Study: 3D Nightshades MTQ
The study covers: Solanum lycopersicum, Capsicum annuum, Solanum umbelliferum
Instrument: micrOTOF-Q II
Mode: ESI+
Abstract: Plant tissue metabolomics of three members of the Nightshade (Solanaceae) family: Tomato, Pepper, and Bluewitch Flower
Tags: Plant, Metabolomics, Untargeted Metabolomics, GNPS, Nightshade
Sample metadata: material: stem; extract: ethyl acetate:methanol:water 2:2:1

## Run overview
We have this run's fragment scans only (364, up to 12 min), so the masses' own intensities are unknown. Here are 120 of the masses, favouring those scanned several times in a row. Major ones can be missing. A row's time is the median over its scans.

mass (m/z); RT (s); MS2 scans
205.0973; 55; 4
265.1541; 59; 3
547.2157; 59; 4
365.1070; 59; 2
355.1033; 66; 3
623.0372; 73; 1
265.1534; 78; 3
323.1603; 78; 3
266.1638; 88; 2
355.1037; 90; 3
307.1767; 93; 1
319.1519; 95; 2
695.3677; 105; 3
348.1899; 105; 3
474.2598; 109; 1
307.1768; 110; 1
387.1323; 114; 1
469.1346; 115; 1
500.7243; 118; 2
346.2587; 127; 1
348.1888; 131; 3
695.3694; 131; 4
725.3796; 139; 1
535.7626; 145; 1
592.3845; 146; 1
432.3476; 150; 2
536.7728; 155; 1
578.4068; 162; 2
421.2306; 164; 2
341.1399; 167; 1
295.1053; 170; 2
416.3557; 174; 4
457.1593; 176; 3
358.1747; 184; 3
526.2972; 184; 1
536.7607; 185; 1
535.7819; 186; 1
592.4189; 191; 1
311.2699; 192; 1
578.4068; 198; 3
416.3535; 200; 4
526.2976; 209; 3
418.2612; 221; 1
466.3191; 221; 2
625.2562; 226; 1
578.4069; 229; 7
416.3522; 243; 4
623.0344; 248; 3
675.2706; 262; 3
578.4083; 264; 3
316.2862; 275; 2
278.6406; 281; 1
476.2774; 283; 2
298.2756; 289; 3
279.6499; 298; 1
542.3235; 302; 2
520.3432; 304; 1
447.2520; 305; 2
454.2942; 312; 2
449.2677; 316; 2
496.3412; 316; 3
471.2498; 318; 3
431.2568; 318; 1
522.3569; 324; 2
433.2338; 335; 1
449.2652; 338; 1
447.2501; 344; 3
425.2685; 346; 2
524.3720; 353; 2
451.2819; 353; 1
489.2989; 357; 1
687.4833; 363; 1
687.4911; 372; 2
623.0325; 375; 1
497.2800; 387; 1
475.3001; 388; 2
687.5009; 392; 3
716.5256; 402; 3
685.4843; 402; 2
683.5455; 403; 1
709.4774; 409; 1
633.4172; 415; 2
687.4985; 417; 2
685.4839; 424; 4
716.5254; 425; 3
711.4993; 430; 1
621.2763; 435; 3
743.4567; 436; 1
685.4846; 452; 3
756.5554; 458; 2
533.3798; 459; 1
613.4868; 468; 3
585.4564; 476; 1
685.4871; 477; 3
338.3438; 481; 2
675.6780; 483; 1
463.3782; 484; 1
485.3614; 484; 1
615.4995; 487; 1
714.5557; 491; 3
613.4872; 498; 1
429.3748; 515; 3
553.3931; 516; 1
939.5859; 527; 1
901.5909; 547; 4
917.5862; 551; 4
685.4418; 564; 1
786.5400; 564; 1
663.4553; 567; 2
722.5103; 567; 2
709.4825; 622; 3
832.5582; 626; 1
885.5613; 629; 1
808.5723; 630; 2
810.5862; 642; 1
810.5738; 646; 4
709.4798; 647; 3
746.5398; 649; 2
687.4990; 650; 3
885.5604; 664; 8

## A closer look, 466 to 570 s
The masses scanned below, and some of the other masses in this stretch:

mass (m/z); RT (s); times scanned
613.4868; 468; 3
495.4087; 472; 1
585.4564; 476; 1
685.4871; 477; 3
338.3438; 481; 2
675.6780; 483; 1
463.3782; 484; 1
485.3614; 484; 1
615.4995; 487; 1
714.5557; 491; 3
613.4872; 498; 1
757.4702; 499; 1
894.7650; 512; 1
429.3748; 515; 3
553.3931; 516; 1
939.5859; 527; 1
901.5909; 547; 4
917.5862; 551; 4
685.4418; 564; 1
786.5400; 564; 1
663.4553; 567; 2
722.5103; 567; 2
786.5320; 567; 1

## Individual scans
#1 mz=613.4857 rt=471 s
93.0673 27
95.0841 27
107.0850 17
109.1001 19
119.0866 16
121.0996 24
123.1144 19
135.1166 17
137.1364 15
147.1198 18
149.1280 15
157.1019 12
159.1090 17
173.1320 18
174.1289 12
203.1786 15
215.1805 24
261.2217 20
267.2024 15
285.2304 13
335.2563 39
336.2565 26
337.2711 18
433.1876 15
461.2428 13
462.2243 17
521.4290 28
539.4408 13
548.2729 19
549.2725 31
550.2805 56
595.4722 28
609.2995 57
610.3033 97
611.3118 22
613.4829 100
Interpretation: Tentative composition C39H65O5+.

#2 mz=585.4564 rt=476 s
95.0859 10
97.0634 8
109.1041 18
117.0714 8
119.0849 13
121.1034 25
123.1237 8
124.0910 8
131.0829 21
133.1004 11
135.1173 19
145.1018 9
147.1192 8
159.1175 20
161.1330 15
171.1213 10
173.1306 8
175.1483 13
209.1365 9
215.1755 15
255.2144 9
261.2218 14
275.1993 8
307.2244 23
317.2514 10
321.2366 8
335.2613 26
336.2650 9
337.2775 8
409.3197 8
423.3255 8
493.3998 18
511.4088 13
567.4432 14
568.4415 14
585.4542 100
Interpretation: Fragment formulas: 493.3998 C34H53O2+, 307.2244 C19H31O3+, 159.1175 C12H15+, 135.1173 C10H15+. Tentative composition C37H61O5+.

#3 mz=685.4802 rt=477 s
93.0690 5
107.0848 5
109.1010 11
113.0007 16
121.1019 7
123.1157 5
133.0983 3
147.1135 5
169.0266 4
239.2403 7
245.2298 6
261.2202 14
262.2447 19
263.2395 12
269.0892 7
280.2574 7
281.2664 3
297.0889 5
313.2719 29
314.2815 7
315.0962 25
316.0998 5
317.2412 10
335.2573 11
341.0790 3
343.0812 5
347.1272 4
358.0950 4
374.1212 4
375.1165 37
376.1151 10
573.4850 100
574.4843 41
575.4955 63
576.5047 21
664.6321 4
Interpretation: Tentatively CCC=CCC=CCC=CCCCCCCCC(=O)OC(COC(=O)CCCCCCCCCCCCCCC)COP(=O)(O)OC or a related isomer (C38H69O8P, [M+H]+). Likely class: Glycerophospholipids.

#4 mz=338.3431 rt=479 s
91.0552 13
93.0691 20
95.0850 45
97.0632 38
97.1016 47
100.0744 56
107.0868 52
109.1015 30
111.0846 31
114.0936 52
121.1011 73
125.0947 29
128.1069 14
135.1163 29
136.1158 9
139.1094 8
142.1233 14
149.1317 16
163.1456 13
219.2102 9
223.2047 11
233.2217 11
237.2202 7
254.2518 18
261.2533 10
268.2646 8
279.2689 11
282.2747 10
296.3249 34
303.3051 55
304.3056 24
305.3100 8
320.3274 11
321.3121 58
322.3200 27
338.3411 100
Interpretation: Tentatively the lipid FA 22:1 amide (C22H43NO, [M+H]+).

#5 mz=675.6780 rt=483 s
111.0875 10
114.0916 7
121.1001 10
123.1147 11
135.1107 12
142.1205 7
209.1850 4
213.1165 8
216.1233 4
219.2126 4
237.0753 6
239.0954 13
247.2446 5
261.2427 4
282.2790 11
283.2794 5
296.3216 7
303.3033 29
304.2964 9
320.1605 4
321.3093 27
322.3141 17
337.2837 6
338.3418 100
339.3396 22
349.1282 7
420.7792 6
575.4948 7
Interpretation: Elutes with scan 4, and together they fit one molecule, C22H43NO, as [M+H]+ there and [2M+H]+ here. The ion is then C44H87N2O2+.

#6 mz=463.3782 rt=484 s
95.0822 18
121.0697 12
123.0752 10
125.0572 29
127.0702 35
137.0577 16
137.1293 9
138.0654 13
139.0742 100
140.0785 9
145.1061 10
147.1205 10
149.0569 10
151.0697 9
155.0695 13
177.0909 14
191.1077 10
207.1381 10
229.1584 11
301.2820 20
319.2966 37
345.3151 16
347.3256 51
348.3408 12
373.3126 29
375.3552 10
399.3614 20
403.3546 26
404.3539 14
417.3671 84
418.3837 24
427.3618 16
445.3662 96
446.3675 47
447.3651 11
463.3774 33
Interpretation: Fragment formulas: 445.3662 C29H49O3+, 139.0742 C8H11O2+. Tentative composition C29H51O4+.

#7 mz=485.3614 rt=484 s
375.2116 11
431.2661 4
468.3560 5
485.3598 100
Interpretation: Tentative composition C29H50NaO4+. Another ion of the same compound would help confirm this.

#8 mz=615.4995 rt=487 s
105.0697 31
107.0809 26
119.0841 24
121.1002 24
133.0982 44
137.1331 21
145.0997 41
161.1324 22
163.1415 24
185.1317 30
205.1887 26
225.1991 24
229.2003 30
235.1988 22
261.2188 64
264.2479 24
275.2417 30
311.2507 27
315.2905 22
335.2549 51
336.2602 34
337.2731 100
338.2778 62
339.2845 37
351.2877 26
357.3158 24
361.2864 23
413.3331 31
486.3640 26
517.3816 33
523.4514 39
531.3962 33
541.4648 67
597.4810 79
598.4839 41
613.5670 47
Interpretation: Tentative composition C39H67O5+.

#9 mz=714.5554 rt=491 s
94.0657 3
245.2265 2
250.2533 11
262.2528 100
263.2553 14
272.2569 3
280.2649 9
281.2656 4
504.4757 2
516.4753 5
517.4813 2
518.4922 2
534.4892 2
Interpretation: Fragment formulas: 262.2528 C18H32N+, 250.2533 C17H32N+. Tentatively the lipid HexCer 34:2;O3 (C40H75NO9, [M+H]+).

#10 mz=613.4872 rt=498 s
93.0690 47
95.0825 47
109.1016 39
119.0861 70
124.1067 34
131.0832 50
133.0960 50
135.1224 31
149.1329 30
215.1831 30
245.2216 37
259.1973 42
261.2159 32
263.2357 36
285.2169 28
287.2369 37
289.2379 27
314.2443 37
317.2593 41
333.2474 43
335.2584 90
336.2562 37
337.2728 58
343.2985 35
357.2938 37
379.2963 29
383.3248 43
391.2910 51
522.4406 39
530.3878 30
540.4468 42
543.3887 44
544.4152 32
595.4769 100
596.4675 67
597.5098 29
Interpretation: Tentative composition C39H65O5+. This scan alone may not settle the call.

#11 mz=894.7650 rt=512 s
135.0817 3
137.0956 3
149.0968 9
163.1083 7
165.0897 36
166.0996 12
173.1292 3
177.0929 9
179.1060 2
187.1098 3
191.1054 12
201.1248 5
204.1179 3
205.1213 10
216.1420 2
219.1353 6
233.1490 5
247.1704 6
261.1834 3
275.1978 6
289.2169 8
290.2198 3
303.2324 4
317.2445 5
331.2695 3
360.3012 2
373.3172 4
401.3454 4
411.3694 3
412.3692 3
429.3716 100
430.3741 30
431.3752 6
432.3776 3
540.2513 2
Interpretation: Tentative composition C58H101O6+. What was isolated is the M+1 isotope of that ion.

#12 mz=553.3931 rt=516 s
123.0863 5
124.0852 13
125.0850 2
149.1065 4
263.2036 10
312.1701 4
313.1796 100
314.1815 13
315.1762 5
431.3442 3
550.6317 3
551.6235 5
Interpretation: Tentative composition C30H58NaO5S+.
Ranked candidates for C30H58O5S [M+Na]+: Didodecyl 3,3'-sulphinylbispropionate, CCCCCCCCCCCCOC(=O)CC[S+]([O-])CCC(=O)OCCCCCCCCCCCC, p=37%; none of these, p=63%

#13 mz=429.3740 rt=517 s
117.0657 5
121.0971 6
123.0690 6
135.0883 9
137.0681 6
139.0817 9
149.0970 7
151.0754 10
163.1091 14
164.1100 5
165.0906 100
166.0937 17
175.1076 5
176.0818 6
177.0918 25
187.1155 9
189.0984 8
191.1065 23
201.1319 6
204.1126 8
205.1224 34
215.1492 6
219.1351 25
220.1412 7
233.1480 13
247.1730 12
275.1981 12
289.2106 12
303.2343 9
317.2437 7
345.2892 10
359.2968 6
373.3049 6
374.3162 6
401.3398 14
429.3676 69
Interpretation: Composition C29H49O2+; not identified further.

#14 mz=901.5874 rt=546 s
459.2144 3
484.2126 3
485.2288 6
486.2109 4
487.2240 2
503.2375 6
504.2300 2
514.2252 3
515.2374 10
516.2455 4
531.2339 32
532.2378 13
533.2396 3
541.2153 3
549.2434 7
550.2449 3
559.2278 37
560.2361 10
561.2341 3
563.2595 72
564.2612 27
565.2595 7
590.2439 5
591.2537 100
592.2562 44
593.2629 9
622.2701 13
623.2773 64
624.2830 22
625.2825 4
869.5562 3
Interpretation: Tentative composition C56H77N4O6+. This scan alone may not settle the call.
Ranked candidates for C56H76N4O6 [M+H]+: C=CC1=C(C)C2=NC1=CC1=NC(=CC3=C(C)C4=C(O)C(OC)(C(=O)OC)C(=C5NC(=C2)C(C)C5CCC(=O)OCC=C(C)CCCC(C)CCCC(C)CCCC(C)C)C4=N3)C(CC)=C1C, p=12%; none of these, p=88%

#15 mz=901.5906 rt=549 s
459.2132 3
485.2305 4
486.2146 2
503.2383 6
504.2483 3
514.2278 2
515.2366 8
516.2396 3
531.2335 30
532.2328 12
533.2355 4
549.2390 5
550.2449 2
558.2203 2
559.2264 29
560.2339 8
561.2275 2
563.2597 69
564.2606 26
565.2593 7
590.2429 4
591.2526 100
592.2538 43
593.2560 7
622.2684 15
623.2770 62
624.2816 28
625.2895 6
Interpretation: Tentative composition C56H77N4O6+. This scan alone may not settle the call.
Ranked candidates for C56H76N4O6 [M+H]+: C=CC1=C(C)C2=NC1=CC1=NC(=CC3=C(C)C4=C(O)C(OC)(C(=O)OC)C(=C5NC(=C2)C(C)C5CCC(=O)OCC=C(C)CCCC(C)CCCC(C)CCCC(C)C)C4=N3)C(CC)=C1C, p=12%; none of these, p=88%

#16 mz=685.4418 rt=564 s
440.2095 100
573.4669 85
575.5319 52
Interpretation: Composition C42H63NaO4P+; not identified further. Another ion of the same compound would help confirm this.

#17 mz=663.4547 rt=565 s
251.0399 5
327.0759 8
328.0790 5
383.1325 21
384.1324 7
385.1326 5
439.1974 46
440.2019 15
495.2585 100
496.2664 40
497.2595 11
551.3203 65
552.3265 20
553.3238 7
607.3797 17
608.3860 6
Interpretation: [M+H]+ of C42H63O4P, probably Tris(2,4-di-tert-butylphenyl)phosphate, CC(C)(C)c1ccc(OP(=O)(Oc2ccc(C(C)(C)C)cc2C(C)(C)C)Oc2ccc(C(C)(C)C)cc2C(C)(C)C)c(C(C)(C)C)c1. Likely class: Organic phosphoric acids and derivatives.
Ranked candidates for C42H63O4P [M+H]+: Tris(2,4-di-tert-butylphenyl)phosphate, CC(C)(C)c1ccc(OP(=O)(Oc2ccc(C(C)(C)C)cc2C(C)(C)C)Oc2ccc(C(C)(C)C)cc2C(C)(C)C)c(C(C)(C)C)c1, p=83%; none of these, p=17%

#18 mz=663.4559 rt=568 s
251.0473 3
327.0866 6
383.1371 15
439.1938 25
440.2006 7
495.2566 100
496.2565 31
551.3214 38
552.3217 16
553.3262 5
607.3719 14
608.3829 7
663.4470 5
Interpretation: Tentative composition C42H64O4P+. Some main peaks are unassigned, so the spectrum may be mixed.

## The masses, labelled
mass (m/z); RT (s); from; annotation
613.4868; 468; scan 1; tentatively C39H65O5+
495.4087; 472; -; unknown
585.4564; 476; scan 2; tentatively C37H61O5+
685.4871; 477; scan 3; tentatively CCC=CCC=CCC=CCCCCCCCC(=O)OC(COC(=O)CCCCCCCCCCCCCCC)COP(=O)(O)OC or an isomer, C38H69O8P [M+H]+
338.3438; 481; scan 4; tentatively FA 22:1 amide, C22H43NO [M+H]+, usually a lab contaminant
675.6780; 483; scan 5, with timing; probably [2M+H]+ of the molecule that gives 338.3438 (tentatively FA 22:1 amide), usually a lab contaminant
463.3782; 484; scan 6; tentatively C29H51O4+
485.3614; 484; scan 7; tentatively C29H50NaO4+
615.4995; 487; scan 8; tentatively C39H67O5+
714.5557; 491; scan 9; tentatively HexCer 34:2;O3, C40H75NO9 [M+H]+
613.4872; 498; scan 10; tentatively C39H65O5+
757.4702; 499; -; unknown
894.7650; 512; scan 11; perhaps an isotope peak of C58H101O6+
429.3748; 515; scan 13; C29H49O2+
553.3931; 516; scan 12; tentatively C30H58NaO5S+
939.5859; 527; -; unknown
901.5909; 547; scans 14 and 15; tentatively C56H77N4O6+
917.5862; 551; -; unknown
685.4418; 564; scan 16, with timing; probably [M+Na]+ of the molecule that gives 663.4553 (likely Tris(2,4-di-tert-butylphenyl)phosphate), usually a lab contaminant
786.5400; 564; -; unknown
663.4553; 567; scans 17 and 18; likely Tris(2,4-di-tert-butylphenyl)phosphate, C42H63O4P [M+H]+, usually a lab contaminant
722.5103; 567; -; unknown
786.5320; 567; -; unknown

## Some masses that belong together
- At 481 s, 2 masses probably come from one molecule, tentatively FA 22:1 amide (C22H43NO), usually a lab contaminant: 338.3438 [M+H]+ and 675.6780 [2M+H]+.
- At 567 s, 2 masses probably come from one molecule, likely Tris(2,4-di-tert-butylphenyl)phosphate (C42H63O4P), usually a lab contaminant: 663.4553 [M+H]+ and 685.4418 [M+Na]+.